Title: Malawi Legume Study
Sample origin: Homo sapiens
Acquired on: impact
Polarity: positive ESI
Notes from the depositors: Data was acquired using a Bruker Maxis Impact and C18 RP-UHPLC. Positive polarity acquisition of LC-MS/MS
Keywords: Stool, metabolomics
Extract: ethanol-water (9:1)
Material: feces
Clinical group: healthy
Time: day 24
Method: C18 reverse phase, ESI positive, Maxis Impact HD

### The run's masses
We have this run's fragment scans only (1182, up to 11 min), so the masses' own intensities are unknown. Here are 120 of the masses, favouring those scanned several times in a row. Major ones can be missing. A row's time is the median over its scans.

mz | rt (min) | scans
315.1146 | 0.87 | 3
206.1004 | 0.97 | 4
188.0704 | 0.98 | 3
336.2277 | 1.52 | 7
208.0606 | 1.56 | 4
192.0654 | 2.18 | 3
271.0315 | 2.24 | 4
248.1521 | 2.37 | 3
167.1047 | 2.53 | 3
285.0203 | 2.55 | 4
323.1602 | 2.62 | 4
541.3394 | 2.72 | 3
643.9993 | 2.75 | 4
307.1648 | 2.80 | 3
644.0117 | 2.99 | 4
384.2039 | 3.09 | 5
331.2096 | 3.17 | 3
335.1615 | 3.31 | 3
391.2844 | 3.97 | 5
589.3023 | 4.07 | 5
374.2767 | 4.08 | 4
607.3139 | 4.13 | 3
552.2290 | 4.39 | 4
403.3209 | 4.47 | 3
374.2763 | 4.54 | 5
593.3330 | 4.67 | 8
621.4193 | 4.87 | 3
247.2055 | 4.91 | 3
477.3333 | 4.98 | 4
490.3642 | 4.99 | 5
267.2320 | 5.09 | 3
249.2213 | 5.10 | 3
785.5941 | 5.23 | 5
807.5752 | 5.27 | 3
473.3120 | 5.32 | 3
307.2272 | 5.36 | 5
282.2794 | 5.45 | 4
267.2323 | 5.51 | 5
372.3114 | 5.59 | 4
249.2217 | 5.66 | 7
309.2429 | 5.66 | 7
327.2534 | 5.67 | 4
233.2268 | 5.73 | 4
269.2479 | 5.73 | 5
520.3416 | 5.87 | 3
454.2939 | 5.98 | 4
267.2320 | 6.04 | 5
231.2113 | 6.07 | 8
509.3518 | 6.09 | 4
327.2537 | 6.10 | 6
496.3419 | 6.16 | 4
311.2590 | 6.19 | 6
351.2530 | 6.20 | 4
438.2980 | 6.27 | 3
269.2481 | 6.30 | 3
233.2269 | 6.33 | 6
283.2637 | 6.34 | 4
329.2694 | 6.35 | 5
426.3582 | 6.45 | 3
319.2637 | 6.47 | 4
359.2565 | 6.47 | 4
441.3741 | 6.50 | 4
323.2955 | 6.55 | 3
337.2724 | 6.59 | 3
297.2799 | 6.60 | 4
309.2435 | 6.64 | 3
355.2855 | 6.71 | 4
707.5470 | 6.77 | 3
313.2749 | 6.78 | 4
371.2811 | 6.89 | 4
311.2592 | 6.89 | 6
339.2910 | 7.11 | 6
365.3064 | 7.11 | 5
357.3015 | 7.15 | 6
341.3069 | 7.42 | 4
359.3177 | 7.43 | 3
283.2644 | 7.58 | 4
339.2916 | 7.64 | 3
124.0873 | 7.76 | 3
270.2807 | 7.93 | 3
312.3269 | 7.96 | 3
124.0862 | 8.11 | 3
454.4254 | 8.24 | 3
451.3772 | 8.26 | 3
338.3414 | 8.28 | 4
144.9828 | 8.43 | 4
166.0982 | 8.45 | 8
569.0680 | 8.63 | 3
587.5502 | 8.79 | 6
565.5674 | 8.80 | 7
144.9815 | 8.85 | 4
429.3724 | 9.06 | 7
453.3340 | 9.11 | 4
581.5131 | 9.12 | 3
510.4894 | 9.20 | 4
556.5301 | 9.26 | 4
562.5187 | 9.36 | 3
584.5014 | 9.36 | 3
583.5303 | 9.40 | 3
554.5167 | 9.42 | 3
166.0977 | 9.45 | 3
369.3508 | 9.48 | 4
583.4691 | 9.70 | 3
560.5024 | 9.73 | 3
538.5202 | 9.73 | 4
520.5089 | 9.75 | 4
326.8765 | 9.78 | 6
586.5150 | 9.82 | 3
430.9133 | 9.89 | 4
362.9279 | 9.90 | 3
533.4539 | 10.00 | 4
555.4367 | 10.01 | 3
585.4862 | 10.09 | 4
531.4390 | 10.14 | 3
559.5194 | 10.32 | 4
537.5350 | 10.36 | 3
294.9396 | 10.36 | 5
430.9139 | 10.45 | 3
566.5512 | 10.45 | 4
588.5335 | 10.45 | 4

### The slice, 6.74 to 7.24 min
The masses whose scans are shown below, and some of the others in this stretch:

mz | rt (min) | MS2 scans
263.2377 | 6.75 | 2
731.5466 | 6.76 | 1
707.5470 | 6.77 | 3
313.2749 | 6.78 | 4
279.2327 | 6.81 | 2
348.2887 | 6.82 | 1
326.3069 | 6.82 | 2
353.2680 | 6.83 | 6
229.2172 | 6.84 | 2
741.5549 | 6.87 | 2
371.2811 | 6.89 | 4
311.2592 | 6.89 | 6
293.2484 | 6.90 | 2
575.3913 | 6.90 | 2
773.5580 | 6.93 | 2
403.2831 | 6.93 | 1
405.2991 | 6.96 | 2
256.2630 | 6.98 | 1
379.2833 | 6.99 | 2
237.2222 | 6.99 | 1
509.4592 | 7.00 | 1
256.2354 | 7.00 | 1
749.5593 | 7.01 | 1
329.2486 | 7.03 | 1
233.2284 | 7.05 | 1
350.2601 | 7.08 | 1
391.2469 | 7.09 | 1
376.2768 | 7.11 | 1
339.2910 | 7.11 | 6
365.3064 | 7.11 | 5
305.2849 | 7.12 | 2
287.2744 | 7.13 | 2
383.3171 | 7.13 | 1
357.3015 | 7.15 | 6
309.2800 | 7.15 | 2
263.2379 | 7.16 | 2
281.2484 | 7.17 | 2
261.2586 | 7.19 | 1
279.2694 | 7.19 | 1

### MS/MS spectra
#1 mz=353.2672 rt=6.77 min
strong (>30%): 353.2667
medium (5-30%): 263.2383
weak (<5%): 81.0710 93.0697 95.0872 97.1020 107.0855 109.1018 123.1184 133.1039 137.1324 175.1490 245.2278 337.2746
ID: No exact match. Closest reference: MG 18:2 ([M+H]+ 355.2843), shifted by -2.0157 (-H2). So [M+H]+ of C21H36O4. Reads as two fewer hydrogens (one more ring or double bond). The formula is firmer than the structure.
Peak formulas, by exact mass: m/z 353.2667 precursor; m/z 263.2383 C18H31O+ loss of C3H6O3; m/z 245.2278 C18H29+ loss of C3H8O4; m/z 175.1490 C13H19+ loss of C8H18O4; m/z 137.1324 C10H17+; m/z 123.1184 C9H15+; m/z 109.1018 C8H13+; m/z 107.0855 C8H11+; m/z 97.1020 C7H13+; m/z 93.0697 C7H9+; m/z 81.0710 C6H9+

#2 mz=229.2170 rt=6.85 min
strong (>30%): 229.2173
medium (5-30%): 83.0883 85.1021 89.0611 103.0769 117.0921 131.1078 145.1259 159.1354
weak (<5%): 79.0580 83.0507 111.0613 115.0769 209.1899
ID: The ion is C14H29O2+.
Peak formulas, by exact mass: m/z 229.2173 precursor; m/z 131.1078 C7H15O2+ loss of C7H14; m/z 117.0921 C6H13O2+ loss of C8H16; m/z 115.0769 C6H11O2+ loss of C8H18; m/z 103.0769 C5H11O2+ loss of C9H18; m/z 85.1021 C6H13+ loss of C8H16O2; m/z 83.0507 C5H7O+
Candidates for C14H28O2 [M+H]+, with the chance of each: Ethyl dodecanoate, CCCCCCCCCCCC(=O)OCC 0.20; Methyl tridecanoate, CCCCCCCCCCCCC(=O)OC 0.05; other 0.75

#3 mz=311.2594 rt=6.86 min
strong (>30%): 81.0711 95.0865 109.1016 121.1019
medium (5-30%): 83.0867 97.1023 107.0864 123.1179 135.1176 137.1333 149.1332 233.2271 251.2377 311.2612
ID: The ion is C19H35O3+.
Peak formulas, by exact mass: m/z 311.2612 precursor; m/z 251.2377 C17H31O+ loss of C2H4O2; m/z 233.2271 C17H29+ loss of C2H6O3; m/z 149.1332 C11H17+ loss of C8H18O3; m/z 137.1333 C10H17+ loss of C9H18O3; m/z 135.1176 C10H15+ loss of C9H20O3; m/z 123.1179 C9H15+ loss of C10H20O3; m/z 121.1019 C9H13+ loss of C10H22O3; m/z 109.1016 C8H13+; m/z 107.0864 C8H11+; m/z 97.1023 C7H13+; m/z 95.0865 C7H11+; m/z 83.0867 C6H11+; m/z 81.0711 C6H9+

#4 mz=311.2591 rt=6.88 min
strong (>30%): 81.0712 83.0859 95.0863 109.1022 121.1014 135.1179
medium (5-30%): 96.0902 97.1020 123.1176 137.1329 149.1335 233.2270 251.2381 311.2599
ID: The ion is C19H35O3+.
Peak formulas, by exact mass: m/z 311.2599 precursor; m/z 251.2381 C17H31O+ loss of C2H4O2; m/z 233.2270 C17H29+ loss of C2H6O3; m/z 149.1335 C11H17+ loss of C8H18O3; m/z 137.1329 C10H17+ loss of C9H18O3; m/z 135.1179 C10H15+ loss of C9H20O3; m/z 123.1176 C9H15+ loss of C10H20O3; m/z 121.1014 C9H13+ loss of C10H22O3; m/z 109.1022 C8H13+; m/z 97.1020 C7H13+; m/z 95.0863 C7H11+; m/z 83.0859 C6H11+; m/z 81.0712 C6H9+

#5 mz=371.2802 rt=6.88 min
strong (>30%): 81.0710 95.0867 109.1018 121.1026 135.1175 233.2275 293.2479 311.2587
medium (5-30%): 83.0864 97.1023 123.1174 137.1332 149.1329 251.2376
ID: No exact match. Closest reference: Avocadene 2-acetate, C=CCCCCCCCCCCCC(O)CC(CO)OC(C)=O ([M+H]+ 329.2686), shifted by +42.0106 (+C2H2O). That gives C21H38O5 ([M+H]+). Most simply an acetyl group added, position undetermined. The link is tentative.
Peak formulas, by exact mass: m/z 311.2587 C19H35O3+ loss of C2H4O2; m/z 293.2479 C19H33O2+ loss of C2H6O3; m/z 251.2376 C17H31O+ loss of C4H8O4; m/z 233.2275 C17H29+ loss of C4H10O5; m/z 149.1329 C11H17+; m/z 137.1332 C10H17+; m/z 135.1175 C10H15+; m/z 123.1174 C9H15+; m/z 121.1026 C9H13+; m/z 109.1018 C8H13+; m/z 97.1023 C7H13+; m/z 95.0867 C7H11+; m/z 83.0864 C6H11+; m/z 81.0710 C6H9+

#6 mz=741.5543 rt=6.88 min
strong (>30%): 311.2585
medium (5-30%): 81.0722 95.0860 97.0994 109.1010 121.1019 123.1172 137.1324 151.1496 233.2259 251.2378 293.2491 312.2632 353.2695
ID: Ion formula probably C42H77O10+. Another ion of the same compound would help confirm this.
Peak formulas, by exact mass: m/z 353.2695 C21H37O4+; m/z 311.2585 C19H35O3+; m/z 293.2491 C19H33O2+; m/z 251.2378 C17H31O+; m/z 233.2259 C17H29+; m/z 151.1496 C11H19+; m/z 137.1324 C10H17+; m/z 123.1172 C9H15+; m/z 121.1019 C9H13+; m/z 109.1010 C8H13+; m/z 95.0860 C7H11+

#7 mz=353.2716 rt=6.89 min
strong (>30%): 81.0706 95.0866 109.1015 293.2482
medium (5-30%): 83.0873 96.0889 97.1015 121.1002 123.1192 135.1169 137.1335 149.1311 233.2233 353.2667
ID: Elutes with scan 5, and together they fit one molecule, C21H38O5, as [M+H]+ there and [M+H-H2O]+ here. So this ion is probably C21H37O4+.
Peak formulas, by exact mass: m/z 353.2667 precursor; m/z 293.2482 C19H33O2+ loss of C2H4O2; m/z 137.1335 C10H17+; m/z 135.1169 C10H15+; m/z 109.1015 C8H13+; m/z 97.1015 C7H13+; m/z 95.0866 C7H11+; m/z 81.0706 C6H9+

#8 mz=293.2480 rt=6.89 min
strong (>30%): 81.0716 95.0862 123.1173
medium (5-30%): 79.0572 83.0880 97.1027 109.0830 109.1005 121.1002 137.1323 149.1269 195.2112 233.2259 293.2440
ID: The ion is C19H33O2+.

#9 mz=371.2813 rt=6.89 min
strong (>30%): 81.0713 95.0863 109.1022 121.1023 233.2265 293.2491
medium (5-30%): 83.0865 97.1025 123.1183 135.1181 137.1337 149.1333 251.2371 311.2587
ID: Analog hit: Avocadene 2-acetate | C=CCCCCCCCCCCCC(O)CC(CO)OC(C)=O | [M+H]+ | delta +42.0106 | +C2H2O. That gives C21H38O5 ([M+H]+). Suggests an acetyl group added. The scaffold is a hypothesis.
Peak formulas, by exact mass: m/z 311.2587 C19H35O3+ loss of C2H4O2; m/z 293.2491 C19H33O2+ loss of C2H6O3; m/z 251.2371 C17H31O+ loss of C4H8O4; m/z 233.2265 C17H29+ loss of C4H10O5; m/z 149.1333 C11H17+; m/z 137.1337 C10H17+; m/z 135.1181 C10H15+; m/z 123.1183 C9H15+; m/z 121.1023 C9H13+; m/z 109.1022 C8H13+; m/z 97.1025 C7H13+; m/z 95.0863 C7H11+; m/z 83.0865 C6H11+; m/z 81.0713 C6H9+

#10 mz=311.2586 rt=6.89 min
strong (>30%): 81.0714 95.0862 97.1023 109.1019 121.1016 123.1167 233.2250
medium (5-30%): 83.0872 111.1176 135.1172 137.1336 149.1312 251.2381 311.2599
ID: The ion is C19H35O3+.
Peak formulas, by exact mass: m/z 311.2599 precursor; m/z 251.2381 C17H31O+ loss of C2H4O2; m/z 137.1336 C10H17+ loss of C9H18O3; m/z 135.1172 C10H15+ loss of C9H20O3; m/z 123.1167 C9H15+ loss of C10H20O3; m/z 121.1016 C9H13+ loss of C10H22O3; m/z 111.1176 C8H15+; m/z 109.1019 C8H13+; m/z 97.1023 C7H13+; m/z 95.0862 C7H11+; m/z 81.0714 C6H9+

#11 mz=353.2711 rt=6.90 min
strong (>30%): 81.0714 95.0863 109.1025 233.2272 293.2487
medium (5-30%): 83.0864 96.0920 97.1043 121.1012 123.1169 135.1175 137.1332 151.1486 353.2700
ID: Appears at about the same time as scan 5, and the two masses fit one molecule, C21H38O5, as [M+H]+ there and [M+H-H2O]+ here. So this ion is probably C21H37O4+.
Peak formulas, by exact mass: m/z 293.2487 C19H33O2+ loss of C2H4O2; m/z 233.2272 C17H29+ loss of C4H8O4; m/z 151.1486 C11H19+; m/z 137.1332 C10H17+; m/z 135.1175 C10H15+; m/z 123.1169 C9H15+; m/z 121.1012 C9H13+; m/z 109.1025 C8H13+; m/z 95.0863 C7H11+; m/z 83.0864 C6H11+; m/z 81.0714 C6H9+

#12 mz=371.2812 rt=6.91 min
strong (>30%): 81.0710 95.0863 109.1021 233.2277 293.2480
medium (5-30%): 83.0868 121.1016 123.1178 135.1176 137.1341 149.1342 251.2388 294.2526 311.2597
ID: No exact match. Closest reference: Avocadene 2-acetate, C=CCCCCCCCCCCCC(O)CC(CO)OC(C)=O ([M+H]+ 329.2686), shifted by +42.0106 (+C2H2O). Ion C21H39O5+, neutral C21H38O5. Suggests an acetyl group added. The formula is firmer than the structure.
Peak formulas, by exact mass: m/z 311.2597 C19H35O3+ loss of C2H4O2; m/z 293.2480 C19H33O2+ loss of C2H6O3; m/z 251.2388 C17H31O+ loss of C4H8O4; m/z 233.2277 C17H29+ loss of C4H10O5; m/z 149.1342 C11H17+; m/z 137.1341 C10H17+; m/z 135.1176 C10H15+; m/z 123.1178 C9H15+; m/z 121.1016 C9H13+; m/z 109.1021 C8H13+; m/z 95.0863 C7H11+; m/z 83.0868 C6H11+; m/z 81.0710 C6H9+

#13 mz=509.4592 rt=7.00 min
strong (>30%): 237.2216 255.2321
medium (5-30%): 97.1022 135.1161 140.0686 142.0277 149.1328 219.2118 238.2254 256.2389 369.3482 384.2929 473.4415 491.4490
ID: The ion is C32H61O4+.
Peak formulas, by exact mass: m/z 491.4490 C32H59O3+ loss of H2O; m/z 255.2321 C16H31O2+; m/z 237.2216 C16H29O+; m/z 219.2118 C16H27+; m/z 149.1328 C11H17+; m/z 135.1161 C10H15+; m/z 97.1022 C7H13+

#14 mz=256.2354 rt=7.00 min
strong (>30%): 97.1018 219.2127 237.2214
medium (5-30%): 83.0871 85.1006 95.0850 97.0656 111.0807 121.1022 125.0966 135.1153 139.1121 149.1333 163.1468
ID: The ion is C16H31O2+. What was isolated is the M+1 isotope of that ion.

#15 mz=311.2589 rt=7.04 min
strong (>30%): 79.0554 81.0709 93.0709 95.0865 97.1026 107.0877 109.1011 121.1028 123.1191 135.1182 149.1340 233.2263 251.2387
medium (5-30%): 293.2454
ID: The ion is C19H35O3+.
Peak formulas, by exact mass: m/z 251.2387 C17H31O+ loss of C2H4O2; m/z 233.2263 C17H29+ loss of C2H6O3; m/z 149.1340 C11H17+ loss of C8H18O3; m/z 135.1182 C10H15+ loss of C9H20O3; m/z 121.1028 C9H13+ loss of C10H22O3; m/z 109.1011 C8H13+; m/z 97.1026 C7H13+; m/z 95.0865 C7H11+; m/z 93.0709 C7H9+; m/z 81.0709 C6H9+; m/z 79.0554 C6H7+

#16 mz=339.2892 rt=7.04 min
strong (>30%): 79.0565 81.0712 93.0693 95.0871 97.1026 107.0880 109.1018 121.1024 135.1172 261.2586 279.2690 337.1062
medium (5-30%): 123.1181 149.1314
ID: The ion is C21H39O3+.
Peak formulas, by exact mass: m/z 279.2690 C19H35O+ loss of C2H4O2; m/z 261.2586 C19H33+ loss of C2H6O3; m/z 135.1172 C10H15+; m/z 123.1181 C9H15+; m/z 121.1024 C9H13+; m/z 109.1018 C8H13+; m/z 97.1026 C7H13+; m/z 95.0871 C7H11+; m/z 93.0693 C7H9+; m/z 81.0712 C6H9+

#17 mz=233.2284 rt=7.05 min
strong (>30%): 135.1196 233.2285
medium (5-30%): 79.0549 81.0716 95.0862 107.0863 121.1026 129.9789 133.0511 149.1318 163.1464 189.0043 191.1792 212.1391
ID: Ion formula probably C17H29+. May be an in-source fragment.

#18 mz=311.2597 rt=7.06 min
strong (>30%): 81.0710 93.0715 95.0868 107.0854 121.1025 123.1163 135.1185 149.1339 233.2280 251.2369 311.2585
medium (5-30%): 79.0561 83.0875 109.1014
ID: The ion is C19H35O3+.
Peak formulas, by exact mass: m/z 311.2585 precursor; m/z 251.2369 C17H31O+ loss of C2H4O2; m/z 233.2280 C17H29+ loss of C2H6O3; m/z 149.1339 C11H17+ loss of C8H18O3; m/z 135.1185 C10H15+ loss of C9H20O3; m/z 123.1163 C9H15+ loss of C10H20O3; m/z 121.1025 C9H13+ loss of C10H22O3; m/z 109.1014 C8H13+; m/z 107.0854 C8H11+; m/z 95.0868 C7H11+; m/z 93.0715 C7H9+; m/z 81.0710 C6H9+

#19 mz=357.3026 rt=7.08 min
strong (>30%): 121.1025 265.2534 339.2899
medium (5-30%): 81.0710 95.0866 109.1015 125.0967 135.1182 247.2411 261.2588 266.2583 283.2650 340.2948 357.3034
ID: Tentative: MG 18:1 (C21H40O4, [M+H]+). The chain is known only by its carbons and double bonds.
Peak formulas, by exact mass: m/z 357.3034 precursor; m/z 339.2899 C21H39O3+ loss of H2O; m/z 283.2650 C18H35O2+ loss of C3H6O2; m/z 265.2534 C18H33O+ loss of C3H8O3; m/z 247.2411 C18H31+; m/z 135.1182 C10H15+; m/z 125.0967 C8H13O+; m/z 121.1025 C9H13+; m/z 109.1015 C8H13+; m/z 95.0866 C7H11+; m/z 81.0710 C6H9+

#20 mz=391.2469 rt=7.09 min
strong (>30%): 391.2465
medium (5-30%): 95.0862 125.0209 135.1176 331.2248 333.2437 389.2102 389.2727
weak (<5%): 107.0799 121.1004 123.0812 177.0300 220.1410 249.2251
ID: Losses from the precursor: C2H4O2 to 331.2248. Small ions: 135.1176 C10H15+, 95.0862 C7H11+.

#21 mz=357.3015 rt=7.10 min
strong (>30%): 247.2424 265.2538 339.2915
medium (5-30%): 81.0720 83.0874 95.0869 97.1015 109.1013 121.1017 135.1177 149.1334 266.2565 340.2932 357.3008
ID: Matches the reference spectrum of MG 18:1: C21H40O4, ion [M+H]+. Double-bond position and branching are not determined.
Peak formulas, by exact mass: m/z 357.3008 precursor; m/z 339.2915 C21H39O3+ loss of H2O; m/z 265.2538 C18H33O+ loss of C3H8O3; m/z 247.2424 C18H31+; m/z 149.1334 C11H17+; m/z 135.1177 C10H15+; m/z 121.1017 C9H13+; m/z 109.1013 C8H13+; m/z 97.1015 C7H13+; m/z 95.0869 C7H11+

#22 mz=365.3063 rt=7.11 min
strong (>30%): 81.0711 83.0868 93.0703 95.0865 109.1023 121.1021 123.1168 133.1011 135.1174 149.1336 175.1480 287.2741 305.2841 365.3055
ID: The ion is C23H41O3+.
Peak formulas, by exact mass: m/z 365.3055 precursor; m/z 305.2841 C21H37O+ loss of C2H4O2; m/z 287.2741 C21H35+ loss of C2H6O3; m/z 175.1480 C13H19+ loss of C10H22O3; m/z 149.1336 C11H17+; m/z 135.1174 C10H15+; m/z 133.1011 C10H13+; m/z 123.1168 C9H15+; m/z 121.1021 C9H13+; m/z 109.1023 C8H13+; m/z 95.0865 C7H11+; m/z 93.0703 C7H9+; m/z 83.0868 C6H11+; m/z 81.0711 C6H9+

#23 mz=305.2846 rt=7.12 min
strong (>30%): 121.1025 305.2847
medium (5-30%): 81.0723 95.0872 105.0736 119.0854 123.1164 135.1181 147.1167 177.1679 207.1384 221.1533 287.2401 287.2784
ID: The ion is C21H37O+.

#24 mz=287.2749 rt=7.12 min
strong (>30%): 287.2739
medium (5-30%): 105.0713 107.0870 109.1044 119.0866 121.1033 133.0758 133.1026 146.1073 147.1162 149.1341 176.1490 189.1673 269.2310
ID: Ion formula probably C21H35+.

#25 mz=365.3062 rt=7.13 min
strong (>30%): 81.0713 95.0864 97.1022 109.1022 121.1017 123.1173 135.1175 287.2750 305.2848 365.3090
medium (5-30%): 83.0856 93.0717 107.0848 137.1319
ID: The ion is C23H41O3+.
Peak formulas, by exact mass: m/z 365.3090 precursor; m/z 305.2848 C21H37O+ loss of C2H4O2; m/z 287.2750 C21H35+ loss of C2H6O3; m/z 137.1319 C10H17+; m/z 135.1175 C10H15+; m/z 123.1173 C9H15+; m/z 121.1017 C9H13+; m/z 109.1022 C8H13+; m/z 107.0848 C8H11+; m/z 97.1022 C7H13+; m/z 95.0864 C7H11+; m/z 83.0856 C6H11+; m/z 81.0713 C6H9+

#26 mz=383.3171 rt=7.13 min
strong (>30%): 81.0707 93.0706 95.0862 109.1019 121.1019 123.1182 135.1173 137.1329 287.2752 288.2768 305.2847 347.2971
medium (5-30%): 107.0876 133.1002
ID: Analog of Avocadene 1-acetate (C=CCCCCCCCCCCCC(O)CC(O)COC(C)=O); mass difference +54.0470, +C4H6. Ion C23H43O4+, neutral C23H42O4. The formula is firmer than the structure.
Peak formulas, by exact mass: m/z 347.2971 C23H39O2+ loss of 2 H2O; m/z 305.2847 C21H37O+ loss of C2H6O3; m/z 287.2752 C21H35+; m/z 137.1329 C10H17+; m/z 135.1173 C10H15+; m/z 123.1182 C9H15+; m/z 121.1019 C9H13+; m/z 109.1019 C8H13+; m/z 95.0862 C7H11+; m/z 93.0706 C7H9+; m/z 81.0707 C6H9+

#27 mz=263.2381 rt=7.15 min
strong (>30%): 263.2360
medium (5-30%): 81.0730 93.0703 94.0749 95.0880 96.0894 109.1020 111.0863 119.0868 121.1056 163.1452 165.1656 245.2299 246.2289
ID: The ion is C18H31O+.

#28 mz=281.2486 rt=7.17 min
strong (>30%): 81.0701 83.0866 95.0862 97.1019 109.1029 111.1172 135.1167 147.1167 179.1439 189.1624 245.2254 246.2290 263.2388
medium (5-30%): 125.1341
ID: Likely formula C18H32O2 ([M+H]+, ion C18H33O2+). Class: Fatty Acyls.
Peak formulas, by exact mass: m/z 263.2388 C18H31O+ loss of H2O; m/z 245.2254 C18H29+ loss of 2 H2O; m/z 179.1439 C12H19O+ loss of C6H14O; m/z 147.1167 C11H15+; m/z 135.1167 C10H15+ loss of C8H18O2; m/z 125.1341 C9H17+ loss of C9H16O2; m/z 111.1172 C8H15+ loss of C10H18O2; m/z 97.1019 C7H13+ loss of C11H20O2; m/z 95.0862 C7H11+ loss of C11H22O2; m/z 83.0866 C6H11+ loss of C12H22O2; m/z 81.0701 C6H9+

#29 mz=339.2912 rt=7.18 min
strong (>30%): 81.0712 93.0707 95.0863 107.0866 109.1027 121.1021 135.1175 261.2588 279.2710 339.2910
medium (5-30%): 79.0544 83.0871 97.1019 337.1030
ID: Appears at about the same time as scan 21, and the two masses fit one molecule, C21H40O4, as [M+H]+ there and [M+H-H2O]+ here. The ion is then C21H39O3+.
Peak formulas, by exact mass: m/z 339.2910 precursor; m/z 279.2710 C19H35O+ loss of C2H4O2; m/z 261.2588 C19H33+ loss of C2H6O3; m/z 135.1175 C10H15+; m/z 121.1021 C9H13+; m/z 109.1027 C8H13+; m/z 107.0866 C8H11+; m/z 97.1019 C7H13+; m/z 95.0863 C7H11+; m/z 93.0707 C7H9+; m/z 83.0871 C6H11+; m/z 81.0712 C6H9+; m/z 79.0544 C6H7+

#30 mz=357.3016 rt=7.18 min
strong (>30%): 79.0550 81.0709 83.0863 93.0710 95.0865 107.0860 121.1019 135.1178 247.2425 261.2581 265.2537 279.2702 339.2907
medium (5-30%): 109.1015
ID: Likely formula C21H40O4 ([M+H]+, ion C21H41O4+).
Peak formulas, by exact mass: m/z 339.2907 C21H39O3+ loss of H2O; m/z 279.2702 C19H35O+ loss of C2H6O3; m/z 265.2537 C18H33O+ loss of C3H8O3; m/z 261.2581 C19H33+; m/z 247.2425 C18H31+; m/z 135.1178 C10H15+; m/z 121.1019 C9H13+; m/z 109.1015 C8H13+; m/z 107.0860 C8H11+; m/z 95.0865 C7H11+; m/z 93.0710 C7H9+; m/z 83.0863 C6H11+; m/z 81.0709 C6H9+; m/z 79.0550 C6H7+

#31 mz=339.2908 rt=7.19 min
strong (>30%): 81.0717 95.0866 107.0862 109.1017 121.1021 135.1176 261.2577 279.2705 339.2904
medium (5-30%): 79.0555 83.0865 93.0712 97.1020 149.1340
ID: Comes out with scan 21, and together they fit one molecule, C21H40O4, as [M+H]+ there and [M+H-H2O]+ here. So this ion is probably C21H39O3+.
Peak formulas, by exact mass: m/z 339.2904 precursor; m/z 279.2705 C19H35O+ loss of C2H4O2; m/z 261.2577 C19H33+ loss of C2H6O3; m/z 149.1340 C11H17+ loss of C10H22O3; m/z 135.1176 C10H15+; m/z 121.1021 C9H13+; m/z 109.1017 C8H13+; m/z 107.0862 C8H11+; m/z 97.1020 C7H13+; m/z 95.0866 C7H11+; m/z 93.0712 C7H9+; m/z 83.0865 C6H11+; m/z 79.0555 C6H7+

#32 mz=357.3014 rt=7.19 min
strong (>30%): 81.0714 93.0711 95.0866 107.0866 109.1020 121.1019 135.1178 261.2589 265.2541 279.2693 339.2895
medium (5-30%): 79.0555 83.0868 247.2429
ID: Likely formula C21H40O4 ([M+H]+, ion C21H41O4+).
Peak formulas, by exact mass: m/z 339.2895 C21H39O3+ loss of H2O; m/z 279.2693 C19H35O+ loss of C2H6O3; m/z 265.2541 C18H33O+ loss of C3H8O3; m/z 261.2589 C19H33+; m/z 247.2429 C18H31+; m/z 135.1178 C10H15+; m/z 121.1019 C9H13+; m/z 109.1020 C8H13+; m/z 107.0866 C8H11+; m/z 95.0866 C7H11+; m/z 93.0711 C7H9+; m/z 83.0868 C6H11+; m/z 81.0714 C6H9+; m/z 79.0555 C6H7+

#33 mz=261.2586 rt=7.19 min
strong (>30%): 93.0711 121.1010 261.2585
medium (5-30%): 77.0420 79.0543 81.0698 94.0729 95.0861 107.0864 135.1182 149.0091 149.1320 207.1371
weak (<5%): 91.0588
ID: The ion is C19H33+.
Peak formulas, by exact mass: m/z 261.2585 precursor; m/z 149.1320 C11H17+ loss of C8H16; m/z 135.1182 C10H15+ loss of C9H18; m/z 121.1010 C9H13+ loss of C10H20; m/z 107.0864 C8H11+ loss of C11H22; m/z 95.0861 C7H11+ loss of C12H22; m/z 93.0711 C7H9+ loss of C12H24; m/z 81.0698 C6H9+ loss of C13H24; m/z 79.0543 C6H7+ loss of C13H26

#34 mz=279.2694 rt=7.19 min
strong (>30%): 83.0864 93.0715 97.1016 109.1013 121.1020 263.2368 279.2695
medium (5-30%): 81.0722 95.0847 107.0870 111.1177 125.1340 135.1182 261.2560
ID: The ion is C19H35O+.
Peak formulas, by exact mass: m/z 279.2695 precursor; m/z 263.2368 C18H31O+ loss of CH4; m/z 135.1182 C10H15+ loss of C9H20O; m/z 125.1340 C9H17+ loss of C10H18O; m/z 121.1020 C9H13+ loss of C10H22O; m/z 111.1177 C8H15+ loss of C11H20O; m/z 109.1013 C8H13+ loss of C11H22O; m/z 107.0870 C8H11+ loss of C11H24O; m/z 97.1016 C7H13+ loss of C12H22O; m/z 95.0847 C7H11+ loss of C12H24O; m/z 83.0864 C6H11+ loss of C13H24O

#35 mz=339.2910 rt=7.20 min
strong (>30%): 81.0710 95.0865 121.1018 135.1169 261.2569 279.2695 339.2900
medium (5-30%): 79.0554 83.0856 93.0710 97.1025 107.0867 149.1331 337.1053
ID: Appears at about the same time as scan 21, and together they fit one molecule, C21H40O4, as [M+H]+ there and [M+H-H2O]+ here. That would make the ion C21H39O3+.
Peak formulas, by exact mass: m/z 339.2900 precursor; m/z 279.2695 C19H35O+ loss of C2H4O2; m/z 261.2569 C19H33+ loss of C2H6O3; m/z 149.1331 C11H17+ loss of C10H22O3; m/z 135.1169 C10H15+; m/z 121.1018 C9H13+; m/z 107.0867 C8H11+; m/z 97.1025 C7H13+; m/z 95.0865 C7H11+; m/z 93.0710 C7H9+; m/z 83.0856 C6H11+; m/z 81.0710 C6H9+; m/z 79.0554 C6H7+

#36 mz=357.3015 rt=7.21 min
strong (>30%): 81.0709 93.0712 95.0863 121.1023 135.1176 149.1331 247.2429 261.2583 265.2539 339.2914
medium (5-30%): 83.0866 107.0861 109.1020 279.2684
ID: Tentative: MG 18:1 (C21H40O4, [M+H]+).
Peak formulas, by exact mass: m/z 339.2914 C21H39O3+ loss of H2O; m/z 265.2539 C18H33O+ loss of C3H8O3; m/z 247.2429 C18H31+; m/z 149.1331 C11H17+; m/z 135.1176 C10H15+; m/z 121.1023 C9H13+; m/z 109.1020 C8H13+; m/z 107.0861 C8H11+; m/z 95.0863 C7H11+; m/z 93.0712 C7H9+; m/z 83.0866 C6H11+; m/z 81.0709 C6H9+

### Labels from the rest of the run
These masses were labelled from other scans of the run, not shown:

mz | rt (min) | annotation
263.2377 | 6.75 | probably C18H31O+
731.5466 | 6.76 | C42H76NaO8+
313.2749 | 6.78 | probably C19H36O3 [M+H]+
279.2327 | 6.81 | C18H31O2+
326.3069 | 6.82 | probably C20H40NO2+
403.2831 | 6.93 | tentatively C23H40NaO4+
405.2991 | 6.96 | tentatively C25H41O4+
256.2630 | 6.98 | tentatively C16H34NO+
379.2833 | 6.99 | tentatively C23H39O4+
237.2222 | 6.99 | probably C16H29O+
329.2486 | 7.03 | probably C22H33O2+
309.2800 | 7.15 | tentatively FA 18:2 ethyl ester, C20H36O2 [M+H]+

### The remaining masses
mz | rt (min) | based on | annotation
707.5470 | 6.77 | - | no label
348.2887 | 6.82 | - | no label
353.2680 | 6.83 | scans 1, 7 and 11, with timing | probably [M+H-H2O]+ of the molecule that gives 371.2811 (C21H38O5)
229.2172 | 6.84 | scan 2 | C14H29O2+
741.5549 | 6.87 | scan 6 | tentatively C42H77O10+
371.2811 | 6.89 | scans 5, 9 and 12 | probably C21H38O5 [M+H]+
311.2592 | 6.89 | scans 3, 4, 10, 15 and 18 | C19H35O3+
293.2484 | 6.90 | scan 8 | probably C19H33O2+
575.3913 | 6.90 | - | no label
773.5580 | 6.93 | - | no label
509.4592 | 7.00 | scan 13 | C32H61O4+
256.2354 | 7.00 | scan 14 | perhaps an isotope peak of C16H31O2+
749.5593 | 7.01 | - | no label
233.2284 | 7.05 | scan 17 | tentatively C17H29+
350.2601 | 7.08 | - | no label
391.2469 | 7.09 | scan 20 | no label
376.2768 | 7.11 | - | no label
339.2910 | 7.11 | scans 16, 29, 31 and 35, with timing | probably [M+H-H2O]+ of the molecule that gives 357.3015 (putatively MG 18:1)
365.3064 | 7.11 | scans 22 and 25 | C23H41O3+
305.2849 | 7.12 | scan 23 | probably C21H37O+
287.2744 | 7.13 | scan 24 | tentatively C21H35+
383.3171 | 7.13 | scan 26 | C23H43O4+
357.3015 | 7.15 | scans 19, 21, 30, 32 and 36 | putatively MG 18:1, C21H40O4 [M+H]+
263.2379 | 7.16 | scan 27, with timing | probably [M+H-H2O]+ of the molecule that gives 281.2484 (C18H32O2)
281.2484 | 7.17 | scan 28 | probably C18H32O2 [M+H]+
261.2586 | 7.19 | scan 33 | C19H33+
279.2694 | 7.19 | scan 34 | C19H35O+

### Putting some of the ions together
- At 6.89 min, 2 masses probably come from one molecule, C21H38O5: 371.2811 [M+H]+ and 353.2680 [M+H-H2O]+.
- At 7.15 min, 2 masses probably come from one molecule, putatively MG 18:1 (C21H40O4): 357.3015 [M+H]+ and 339.2910 [M+H-H2O]+.
- At 7.17 min, 2 masses probably come from one molecule, C18H32O2: 281.2484 [M+H]+ and 263.2379 [M+H-H2O]+.